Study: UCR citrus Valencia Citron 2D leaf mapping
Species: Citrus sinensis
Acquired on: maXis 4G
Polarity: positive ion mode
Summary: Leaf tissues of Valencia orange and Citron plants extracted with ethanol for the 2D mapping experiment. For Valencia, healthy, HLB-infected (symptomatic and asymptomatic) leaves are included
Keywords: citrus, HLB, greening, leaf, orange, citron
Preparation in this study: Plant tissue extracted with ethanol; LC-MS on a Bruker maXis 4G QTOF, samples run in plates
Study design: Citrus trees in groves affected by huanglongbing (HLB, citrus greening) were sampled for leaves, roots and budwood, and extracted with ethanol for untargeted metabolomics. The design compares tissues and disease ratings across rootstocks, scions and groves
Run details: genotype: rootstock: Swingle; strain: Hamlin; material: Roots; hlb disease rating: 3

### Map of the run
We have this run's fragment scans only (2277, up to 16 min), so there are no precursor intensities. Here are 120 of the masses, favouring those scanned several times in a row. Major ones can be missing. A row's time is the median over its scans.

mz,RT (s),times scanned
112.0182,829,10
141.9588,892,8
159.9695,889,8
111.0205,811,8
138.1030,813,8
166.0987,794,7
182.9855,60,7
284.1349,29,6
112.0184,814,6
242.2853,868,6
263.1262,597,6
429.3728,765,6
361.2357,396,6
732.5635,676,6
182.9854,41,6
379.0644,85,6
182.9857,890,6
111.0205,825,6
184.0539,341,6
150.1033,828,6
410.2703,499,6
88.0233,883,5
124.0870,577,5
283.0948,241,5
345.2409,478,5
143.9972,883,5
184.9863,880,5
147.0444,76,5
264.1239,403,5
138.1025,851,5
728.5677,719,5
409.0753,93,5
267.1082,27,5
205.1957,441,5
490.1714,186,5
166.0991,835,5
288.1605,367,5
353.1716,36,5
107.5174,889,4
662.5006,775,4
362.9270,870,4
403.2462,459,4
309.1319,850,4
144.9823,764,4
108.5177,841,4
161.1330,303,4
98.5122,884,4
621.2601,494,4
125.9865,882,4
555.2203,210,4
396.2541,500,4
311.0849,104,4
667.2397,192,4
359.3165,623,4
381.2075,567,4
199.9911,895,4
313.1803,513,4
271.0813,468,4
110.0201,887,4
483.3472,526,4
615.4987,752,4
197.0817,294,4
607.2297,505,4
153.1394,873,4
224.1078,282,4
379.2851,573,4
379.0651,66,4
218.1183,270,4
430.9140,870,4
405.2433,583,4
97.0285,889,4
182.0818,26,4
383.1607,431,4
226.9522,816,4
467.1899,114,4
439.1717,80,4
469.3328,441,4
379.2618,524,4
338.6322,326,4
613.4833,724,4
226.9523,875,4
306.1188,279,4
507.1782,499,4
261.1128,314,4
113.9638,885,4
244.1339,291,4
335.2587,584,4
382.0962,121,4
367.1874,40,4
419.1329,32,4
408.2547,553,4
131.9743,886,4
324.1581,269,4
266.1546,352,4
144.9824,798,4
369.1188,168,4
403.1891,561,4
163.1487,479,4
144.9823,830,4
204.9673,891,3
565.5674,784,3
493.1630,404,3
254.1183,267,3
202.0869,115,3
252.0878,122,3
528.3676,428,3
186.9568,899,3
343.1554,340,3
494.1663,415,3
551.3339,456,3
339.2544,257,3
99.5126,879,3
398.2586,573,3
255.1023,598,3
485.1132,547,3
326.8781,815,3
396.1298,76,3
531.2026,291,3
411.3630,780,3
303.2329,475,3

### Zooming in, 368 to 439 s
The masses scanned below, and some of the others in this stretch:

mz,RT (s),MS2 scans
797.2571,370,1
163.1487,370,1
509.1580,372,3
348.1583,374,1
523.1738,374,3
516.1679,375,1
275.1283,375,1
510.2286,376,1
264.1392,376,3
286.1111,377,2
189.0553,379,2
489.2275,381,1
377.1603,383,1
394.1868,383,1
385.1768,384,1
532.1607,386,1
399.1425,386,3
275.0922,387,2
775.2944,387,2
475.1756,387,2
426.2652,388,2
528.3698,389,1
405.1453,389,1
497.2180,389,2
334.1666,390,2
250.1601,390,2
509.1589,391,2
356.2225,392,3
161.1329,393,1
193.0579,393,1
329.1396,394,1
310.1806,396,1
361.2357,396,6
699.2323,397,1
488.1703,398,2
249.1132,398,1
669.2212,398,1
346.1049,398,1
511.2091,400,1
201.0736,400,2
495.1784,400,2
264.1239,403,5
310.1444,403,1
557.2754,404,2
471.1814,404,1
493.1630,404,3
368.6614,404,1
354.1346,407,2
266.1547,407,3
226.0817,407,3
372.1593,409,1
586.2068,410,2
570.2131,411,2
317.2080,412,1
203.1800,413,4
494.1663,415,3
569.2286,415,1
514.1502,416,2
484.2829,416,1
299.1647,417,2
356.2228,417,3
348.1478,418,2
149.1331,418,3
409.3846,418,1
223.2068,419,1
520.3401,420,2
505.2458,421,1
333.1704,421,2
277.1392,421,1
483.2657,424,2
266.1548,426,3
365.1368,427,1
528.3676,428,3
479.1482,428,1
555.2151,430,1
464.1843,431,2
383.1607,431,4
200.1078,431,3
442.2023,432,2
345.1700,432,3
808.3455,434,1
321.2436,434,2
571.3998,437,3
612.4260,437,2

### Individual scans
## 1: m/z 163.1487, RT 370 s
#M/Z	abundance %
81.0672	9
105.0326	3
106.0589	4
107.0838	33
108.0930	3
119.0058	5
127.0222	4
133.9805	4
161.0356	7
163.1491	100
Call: The ion is C12H19+. A better scan would help confirm this.

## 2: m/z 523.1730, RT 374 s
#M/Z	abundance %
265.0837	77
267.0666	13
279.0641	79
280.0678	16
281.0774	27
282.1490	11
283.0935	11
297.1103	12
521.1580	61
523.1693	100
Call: Ranked ion formulas (unconfirmed): C22H32N2NaO9S+ 0.08.

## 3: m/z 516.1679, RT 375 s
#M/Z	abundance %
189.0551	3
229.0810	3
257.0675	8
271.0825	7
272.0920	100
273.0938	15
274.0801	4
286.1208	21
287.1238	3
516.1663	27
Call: C29H26NO8+; most likely C29H25NO8 as [M+H]+. No structure assigned. Confidence 0.97. Class: Quinolines and derivatives.
Fragment ions:
- 271.0825 = C12H15O7+
- 272.0920 = C15H14NO4+
- 286.1208 = C17H18O4+•
- 516.1663 = precursor
Chance of each structure for C29H25NO8 [M+H]+:
- Neoacrimarine G, COc1cc(O)c2c(=O)c3cccc(OC4c5c(ccc6ccc(=O)oc56)OC(C)(C)C4O)c3n(C)c2c1 46%
- COc1ccc2c(=O)c3ccc(O)c(OC4c5c(ccc6ccc(=O)oc56)OC(C)(C)C4O)c3n(C)c2c1 (in silico) 3%
- something else 51%

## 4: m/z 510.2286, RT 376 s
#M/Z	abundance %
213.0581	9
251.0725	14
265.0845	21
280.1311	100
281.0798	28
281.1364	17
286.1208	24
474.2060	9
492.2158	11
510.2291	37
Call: Best formula C25H28FN7O4 as [M+H]+; not identified further.
Fragment ions:
- 213.0581 = C11H6FN4+
- 280.1311 = C14H14N7+
- 281.0798 = C10H10FN6O3+
- 474.2060 = C25H25FN7O2+ (2 H2O lost)
- 492.2158 = C25H27FN7O3+ (H2O lost)
- 510.2291 = precursor

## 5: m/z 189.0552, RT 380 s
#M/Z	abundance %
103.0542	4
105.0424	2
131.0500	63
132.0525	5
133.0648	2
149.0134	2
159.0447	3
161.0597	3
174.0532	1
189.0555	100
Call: The ion is C11H9O3+. Confidence 1.00.
Fragment ions:
- 103.0542 = C8H7+ (C3H2O3 lost)
- 131.0500 = C9H7O+ (C2H2O2 lost)
- 159.0447 = C10H7O2+ (CH2O lost)
- 161.0597 = C10H9O2+ (CO lost)
- 189.0555 = precursor
Chance of each structure for C11H10O4 [M+H-H2O]+:
- 8-(hydroxymethyl)-7-methoxy-2H-chromen-2-one, COc1ccc2ccc(=O)oc2c1CO 11%
- something else 89%

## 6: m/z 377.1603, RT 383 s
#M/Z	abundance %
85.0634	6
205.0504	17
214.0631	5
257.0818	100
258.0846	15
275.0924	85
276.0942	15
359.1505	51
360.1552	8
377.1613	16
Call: C20H25O7+; most likely C20H24O7 as [M+H]+. No structure assigned. Confidence 0.98. Class: Coumarins and derivatives.
Fragment ions:
- 205.0504 = C11H9O4+
- 257.0818 = C15H13O4+
- 275.0924 = C15H15O5+
- 359.1505 = C20H23O6+ (H2O lost)
- 377.1613 = precursor

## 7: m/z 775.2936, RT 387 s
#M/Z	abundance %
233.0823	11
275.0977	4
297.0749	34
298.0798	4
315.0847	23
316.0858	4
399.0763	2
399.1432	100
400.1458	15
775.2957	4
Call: Appears at about the same time as scan 6, and together they fit one molecule, C20H24O7, as [M+H]+ there and [2M+Na]+ here. That would make the ion C40H48NaO14+.
Fragment ions:
- 275.0977 = C8H19O10+
- 297.0749 = C15H14NaO5+
- 315.0847 = C15H16NaO6+
- 775.2957 = precursor

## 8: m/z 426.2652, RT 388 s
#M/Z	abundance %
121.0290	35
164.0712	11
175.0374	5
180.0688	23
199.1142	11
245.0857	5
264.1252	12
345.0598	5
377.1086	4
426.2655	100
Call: Tentative composition C26H36NO4+.

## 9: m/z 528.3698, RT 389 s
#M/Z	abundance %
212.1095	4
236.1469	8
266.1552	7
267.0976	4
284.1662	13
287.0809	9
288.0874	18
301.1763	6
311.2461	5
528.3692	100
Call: Tentative composition C32H50NO5+.

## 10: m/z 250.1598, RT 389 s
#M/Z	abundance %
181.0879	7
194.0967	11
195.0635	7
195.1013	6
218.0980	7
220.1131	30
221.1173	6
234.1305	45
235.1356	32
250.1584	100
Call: Tentative composition C18H20N+. The call may need more than this one scan.

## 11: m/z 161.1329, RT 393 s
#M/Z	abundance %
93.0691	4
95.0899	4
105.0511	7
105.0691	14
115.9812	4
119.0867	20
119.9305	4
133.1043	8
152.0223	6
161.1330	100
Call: The ion is C12H17+. A better scan would help confirm this.

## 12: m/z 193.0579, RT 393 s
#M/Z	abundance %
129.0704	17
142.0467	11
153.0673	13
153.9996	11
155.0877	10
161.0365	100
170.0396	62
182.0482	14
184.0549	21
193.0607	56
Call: Fragments with one fitting formula: 129.0704 C10H9+.

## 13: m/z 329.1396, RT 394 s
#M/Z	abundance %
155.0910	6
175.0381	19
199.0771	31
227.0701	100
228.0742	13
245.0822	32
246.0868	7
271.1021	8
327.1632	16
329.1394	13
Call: C19H21O5+; most likely C19H20O5 as [M+H]+. No structure assigned. A better scan would help confirm this. Confidence 0.78.
Fragment ions:
- 227.0701 = C14H11O3+
- 245.0822 = C14H13O4+ (C5H8O lost)
- 329.1394 = precursor

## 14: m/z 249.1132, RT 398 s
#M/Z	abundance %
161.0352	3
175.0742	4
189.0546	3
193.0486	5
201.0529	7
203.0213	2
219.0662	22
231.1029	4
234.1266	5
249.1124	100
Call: Tentative composition C14H17O4+. Confidence 0.81.
Fragment ions:
- 189.0546 = C11H9O3+ (C3H8O lost)
- 219.0662 = C12H11O4+ (C2H6 lost)
- 231.1029 = C14H15O3+ (H2O lost)
- 249.1124 = precursor
Chance of each structure for C14H16O4 [M+H]+:
- Antrocamphin B, COc1cc(OC)c(OC)c(C)c1C#CC(C)=O 15%
- something else 85%

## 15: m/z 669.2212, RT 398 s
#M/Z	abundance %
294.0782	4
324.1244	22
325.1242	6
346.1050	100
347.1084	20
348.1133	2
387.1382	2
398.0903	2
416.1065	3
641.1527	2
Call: The ion is C38H34N2NaO8+. Confidence 0.94.
Fragment ions:
- 324.1244 = C19H18NO4+
- 346.1050 = C19H17NNaO4+

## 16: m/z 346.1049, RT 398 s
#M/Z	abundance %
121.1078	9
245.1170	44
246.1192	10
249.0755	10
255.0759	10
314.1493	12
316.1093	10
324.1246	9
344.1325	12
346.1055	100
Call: Tentative composition C19H17NNaO4+. Another ion of the same compound would help confirm this.

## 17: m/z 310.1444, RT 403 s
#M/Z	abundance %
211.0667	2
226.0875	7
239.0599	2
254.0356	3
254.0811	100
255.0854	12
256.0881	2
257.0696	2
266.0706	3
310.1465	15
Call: The ion is C19H20NO3+. A better scan would help confirm this. Confidence 0.95.
Fragment ions:
- 226.0875 = C14H12NO2+ (C5H8O lost)
- 254.0811 = C15H12NO3+ (C4H8 lost)
- 310.1465 = precursor

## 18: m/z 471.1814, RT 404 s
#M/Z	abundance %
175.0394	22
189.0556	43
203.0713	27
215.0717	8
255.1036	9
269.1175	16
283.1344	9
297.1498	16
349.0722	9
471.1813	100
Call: C29H27O6+; most likely C29H26O6 as [M+H]+. No structure assigned. Confidence 0.93. Class: Coumarins and derivatives.
Fragment ions:
- 175.0394 = C10H7O3+
- 189.0556 = C11H9O3+
- 203.0713 = C12H11O3+
- 269.1175 = C17H17O3+
- 297.1498 = C19H21O3+
- 349.0722 = C20H13O6+
- 471.1813 = precursor

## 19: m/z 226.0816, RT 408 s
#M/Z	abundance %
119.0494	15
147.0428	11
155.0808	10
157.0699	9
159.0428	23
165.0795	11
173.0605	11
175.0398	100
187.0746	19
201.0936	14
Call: Unknown.

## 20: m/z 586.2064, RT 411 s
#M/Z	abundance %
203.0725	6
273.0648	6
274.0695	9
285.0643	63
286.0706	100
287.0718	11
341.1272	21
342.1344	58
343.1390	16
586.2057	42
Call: C33H32NO9+; most likely C33H31NO9 as [M+H]+. No structure assigned. Confidence 0.94. Class: Quinolines and derivatives.
Fragment ions:
- 285.0643 = C15H11NO5+•
- 286.0706 = C15H12NO5+
- 341.1272 = C19H19NO5+•
- 342.1344 = C19H20NO5+
- 586.2057 = precursor

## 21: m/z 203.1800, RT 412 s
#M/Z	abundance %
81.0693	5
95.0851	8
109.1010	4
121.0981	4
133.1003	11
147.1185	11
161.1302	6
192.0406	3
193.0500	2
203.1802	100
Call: The ion is C15H23+.

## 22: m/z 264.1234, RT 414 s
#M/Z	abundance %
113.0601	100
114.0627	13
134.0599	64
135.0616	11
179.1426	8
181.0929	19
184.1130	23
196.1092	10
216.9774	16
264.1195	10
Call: C14H18NO4+; most likely C14H17NO4 as [M+H]+. No structure assigned. Confidence 0.78.
Fragment ions:
- 113.0601 = C6H9O2+
- 134.0599 = C8H8NO+
- 184.1130 = C13H14N+ (CH4O4 lost)
- 196.1092 = C11H16O3+•

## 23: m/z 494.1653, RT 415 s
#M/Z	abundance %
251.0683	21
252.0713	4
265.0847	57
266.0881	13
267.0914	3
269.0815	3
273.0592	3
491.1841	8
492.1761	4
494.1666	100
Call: Ranked ion formulas (unconfirmed): C21H29NNaO11+ 0.33.

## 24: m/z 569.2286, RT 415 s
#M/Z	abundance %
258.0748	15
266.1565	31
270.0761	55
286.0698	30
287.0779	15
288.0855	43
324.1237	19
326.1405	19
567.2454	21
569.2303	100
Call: Tentative composition C33H33N2O7+. A better scan would help confirm this.

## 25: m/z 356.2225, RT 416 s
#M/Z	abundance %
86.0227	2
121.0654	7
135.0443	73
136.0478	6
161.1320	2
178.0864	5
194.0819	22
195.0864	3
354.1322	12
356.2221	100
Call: The ion is C22H30NO3+. Confidence 0.93.
Fragment ions:
- 121.0654 = C8H9O+
- 135.0443 = C8H7O2+
- 178.0864 = C10H12NO2+
- 194.0819 = C10H12NO3+
- 356.2221 = precursor

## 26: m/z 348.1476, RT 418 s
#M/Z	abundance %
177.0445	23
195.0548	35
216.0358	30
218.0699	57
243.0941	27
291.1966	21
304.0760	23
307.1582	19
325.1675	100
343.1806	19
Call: Unknown.

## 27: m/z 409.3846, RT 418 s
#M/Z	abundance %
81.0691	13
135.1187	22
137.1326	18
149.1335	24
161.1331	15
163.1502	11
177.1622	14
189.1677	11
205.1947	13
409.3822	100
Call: The ion is C30H49+.

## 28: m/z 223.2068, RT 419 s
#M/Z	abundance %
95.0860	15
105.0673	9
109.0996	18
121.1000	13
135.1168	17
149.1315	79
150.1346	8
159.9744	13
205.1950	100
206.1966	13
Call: The ion is C15H27O+. A better scan would help confirm this.

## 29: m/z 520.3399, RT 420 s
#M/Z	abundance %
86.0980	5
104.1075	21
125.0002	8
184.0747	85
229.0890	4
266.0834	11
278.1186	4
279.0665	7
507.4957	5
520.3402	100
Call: Fragments are those of a lysophosphatidylcholine. Mass fits LPC 18:2, C26H50NO7P, as [M+H]+.
Fragment ions:
- 104.1075 = C5H14NO+
- 125.0002 = C2H6O4P+
- 520.3402 = precursor

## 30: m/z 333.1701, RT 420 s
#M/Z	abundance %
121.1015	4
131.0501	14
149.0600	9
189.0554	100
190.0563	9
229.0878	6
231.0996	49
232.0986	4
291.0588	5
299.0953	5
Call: Tentative composition C19H25O5+. Another ion of the same compound would help confirm this. Confidence 0.59.
Fragment ions:
- 121.1015 = C9H13+
- 131.0501 = C9H7O+
- 149.0600 = C9H9O2+
- 189.0554 = C11H9O3+

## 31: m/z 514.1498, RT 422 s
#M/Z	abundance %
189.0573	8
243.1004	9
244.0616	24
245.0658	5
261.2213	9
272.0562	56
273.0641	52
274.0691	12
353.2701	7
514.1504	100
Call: Tentative composition C29H24NO8+. Confidence 0.61.
Fragment ions:
- 244.0616 = C13H10NO4+
- 272.0562 = C14H10NO5+
- 273.0641 = C14H11NO5+•
- 514.1504 = precursor
Chance of each structure for C29H23NO8 [M+H]+:
- COc1ccc2ccc(=O)oc2c1C=CC1(C)COc2c(ccc3c(=O)c4c(O)cc(O)cc4n(C)c23)O1 (in silico) 12%
- something else 88%

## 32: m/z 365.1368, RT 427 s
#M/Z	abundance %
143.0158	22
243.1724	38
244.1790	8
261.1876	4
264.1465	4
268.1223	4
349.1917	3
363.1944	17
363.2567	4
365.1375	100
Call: The ion is C20H22NaO5+. Another ion of the same compound would help confirm this.

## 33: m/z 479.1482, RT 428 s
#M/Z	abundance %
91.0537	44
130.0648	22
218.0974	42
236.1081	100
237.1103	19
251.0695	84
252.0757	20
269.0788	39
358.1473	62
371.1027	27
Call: The ion is C28H24NaO6+. A better scan would help confirm this. Some main peaks are unassigned, so the spectrum may be mixed.

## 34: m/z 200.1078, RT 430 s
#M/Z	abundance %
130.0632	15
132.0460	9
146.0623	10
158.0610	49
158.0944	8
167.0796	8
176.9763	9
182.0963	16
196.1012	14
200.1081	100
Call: The ion is C13H14NO+.

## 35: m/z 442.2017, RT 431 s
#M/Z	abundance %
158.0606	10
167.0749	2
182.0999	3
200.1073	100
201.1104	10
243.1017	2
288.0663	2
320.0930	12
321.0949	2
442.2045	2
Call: Tentative composition C28H28NO4+. Confidence 0.50.
Fragment ions:
- 158.0606 = C10H8NO+
- 200.1073 = C13H14NO+
- 320.0930 = C19H14NO4+
- 442.2045 = precursor

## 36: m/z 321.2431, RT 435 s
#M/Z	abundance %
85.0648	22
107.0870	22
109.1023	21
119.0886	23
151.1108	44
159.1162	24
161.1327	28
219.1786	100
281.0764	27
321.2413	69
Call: Tentative composition C20H33O3+.

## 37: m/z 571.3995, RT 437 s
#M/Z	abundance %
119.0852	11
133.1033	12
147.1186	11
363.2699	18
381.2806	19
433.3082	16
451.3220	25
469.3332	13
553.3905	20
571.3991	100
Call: The ion is C35H55O6+. Confidence 0.99.
Fragment ions:
- 119.0852 = C9H11+
- 363.2699 = C26H35O+
- 381.2806 = C26H37O2+
- 451.3220 = C30H43O3+
- 469.3332 = C30H45O4+
- 553.3905 = C35H53O5+ (H2O lost)
- 571.3991 = precursor

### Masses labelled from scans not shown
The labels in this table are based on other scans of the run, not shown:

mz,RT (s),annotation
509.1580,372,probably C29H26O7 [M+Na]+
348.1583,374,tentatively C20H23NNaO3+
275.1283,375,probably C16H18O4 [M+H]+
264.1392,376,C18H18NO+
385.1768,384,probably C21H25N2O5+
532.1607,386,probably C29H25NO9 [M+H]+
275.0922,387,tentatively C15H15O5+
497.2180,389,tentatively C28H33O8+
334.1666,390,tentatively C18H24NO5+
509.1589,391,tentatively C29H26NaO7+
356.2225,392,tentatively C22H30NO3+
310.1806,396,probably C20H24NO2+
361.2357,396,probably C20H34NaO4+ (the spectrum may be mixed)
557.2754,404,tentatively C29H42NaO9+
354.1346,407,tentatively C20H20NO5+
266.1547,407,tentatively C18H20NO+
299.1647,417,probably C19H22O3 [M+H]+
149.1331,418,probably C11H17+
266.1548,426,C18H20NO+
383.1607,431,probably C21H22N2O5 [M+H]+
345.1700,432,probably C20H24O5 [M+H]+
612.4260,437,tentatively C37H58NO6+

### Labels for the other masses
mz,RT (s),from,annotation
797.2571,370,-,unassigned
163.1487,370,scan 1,probably C12H19+
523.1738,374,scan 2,unassigned
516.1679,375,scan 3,probably C29H25NO8 [M+H]+
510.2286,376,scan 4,probably C25H28FN7O4 [M+H]+
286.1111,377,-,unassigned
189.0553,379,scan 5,C11H9O3+
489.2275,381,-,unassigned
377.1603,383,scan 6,probably C20H24O7 [M+H]+
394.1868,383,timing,probably [M+NH4]+ of the molecule that gives 377.1603 (C20H24O7)
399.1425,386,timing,probably [M+Na]+ of the molecule that gives 377.1603 (C20H24O7)
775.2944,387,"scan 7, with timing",probably [2M+Na]+ of the molecule that gives 377.1603 (C20H24O7)
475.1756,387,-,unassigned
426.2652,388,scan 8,tentatively C26H36NO4+
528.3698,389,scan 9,tentatively C32H50NO5+
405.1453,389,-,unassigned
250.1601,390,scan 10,tentatively C18H20N+
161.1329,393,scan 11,probably C12H17+
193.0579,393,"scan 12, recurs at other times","unassigned (perhaps background, or a peak's tail)"
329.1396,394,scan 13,probably C19H20O5 [M+H]+
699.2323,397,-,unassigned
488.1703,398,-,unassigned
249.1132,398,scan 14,tentatively C14H17O4+
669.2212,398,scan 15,C38H34N2NaO8+
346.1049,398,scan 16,tentatively C19H17NNaO4+
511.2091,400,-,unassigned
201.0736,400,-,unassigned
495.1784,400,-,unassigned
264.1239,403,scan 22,probably C14H17NO4 [M+H]+
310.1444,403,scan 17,probably C19H20NO3+
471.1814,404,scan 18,probably C29H26O6 [M+H]+
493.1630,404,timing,probably [M+Na]+ of the molecule that gives 471.1814 (C29H26O6)
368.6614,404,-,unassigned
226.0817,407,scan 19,unassigned
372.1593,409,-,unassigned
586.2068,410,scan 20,probably C33H31NO9 [M+H]+
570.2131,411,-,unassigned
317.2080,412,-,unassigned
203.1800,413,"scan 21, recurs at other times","probably C15H23+ (perhaps background, or a peak's tail)"
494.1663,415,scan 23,unassigned
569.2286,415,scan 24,tentatively C33H33N2O7+
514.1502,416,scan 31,tentatively C29H24NO8+
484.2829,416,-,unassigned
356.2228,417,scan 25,C22H30NO3+
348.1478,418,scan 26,unassigned
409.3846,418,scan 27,probably C30H49+
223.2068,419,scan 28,probably C15H27O+
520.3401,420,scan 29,"LPC 18:2, C26H50NO7P [M+H]+"
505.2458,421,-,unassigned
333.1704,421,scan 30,tentatively C19H25O5+
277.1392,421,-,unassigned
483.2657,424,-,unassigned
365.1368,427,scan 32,probably C20H22NaO5+
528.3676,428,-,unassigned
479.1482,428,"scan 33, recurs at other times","probably C28H24NaO6+ (the spectrum may be mixed) (perhaps background, or a peak's tail)"
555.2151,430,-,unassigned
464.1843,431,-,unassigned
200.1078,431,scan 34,probably C13H14NO+
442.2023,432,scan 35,tentatively C28H28NO4+
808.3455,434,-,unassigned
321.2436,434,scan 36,tentatively C20H33O3+
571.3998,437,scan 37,C35H55O6+

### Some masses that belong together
- At 383 s, 4 masses probably come from one molecule, C20H24O7: 377.1603 [M+H]+, 399.1425 [M+Na]+, 394.1868 [M+NH4]+ and 775.2944 [2M+Na]+.
- At 404 s, 2 masses probably come from one molecule, C29H26O6: 471.1814 [M+H]+ and 493.1630 [M+Na]+.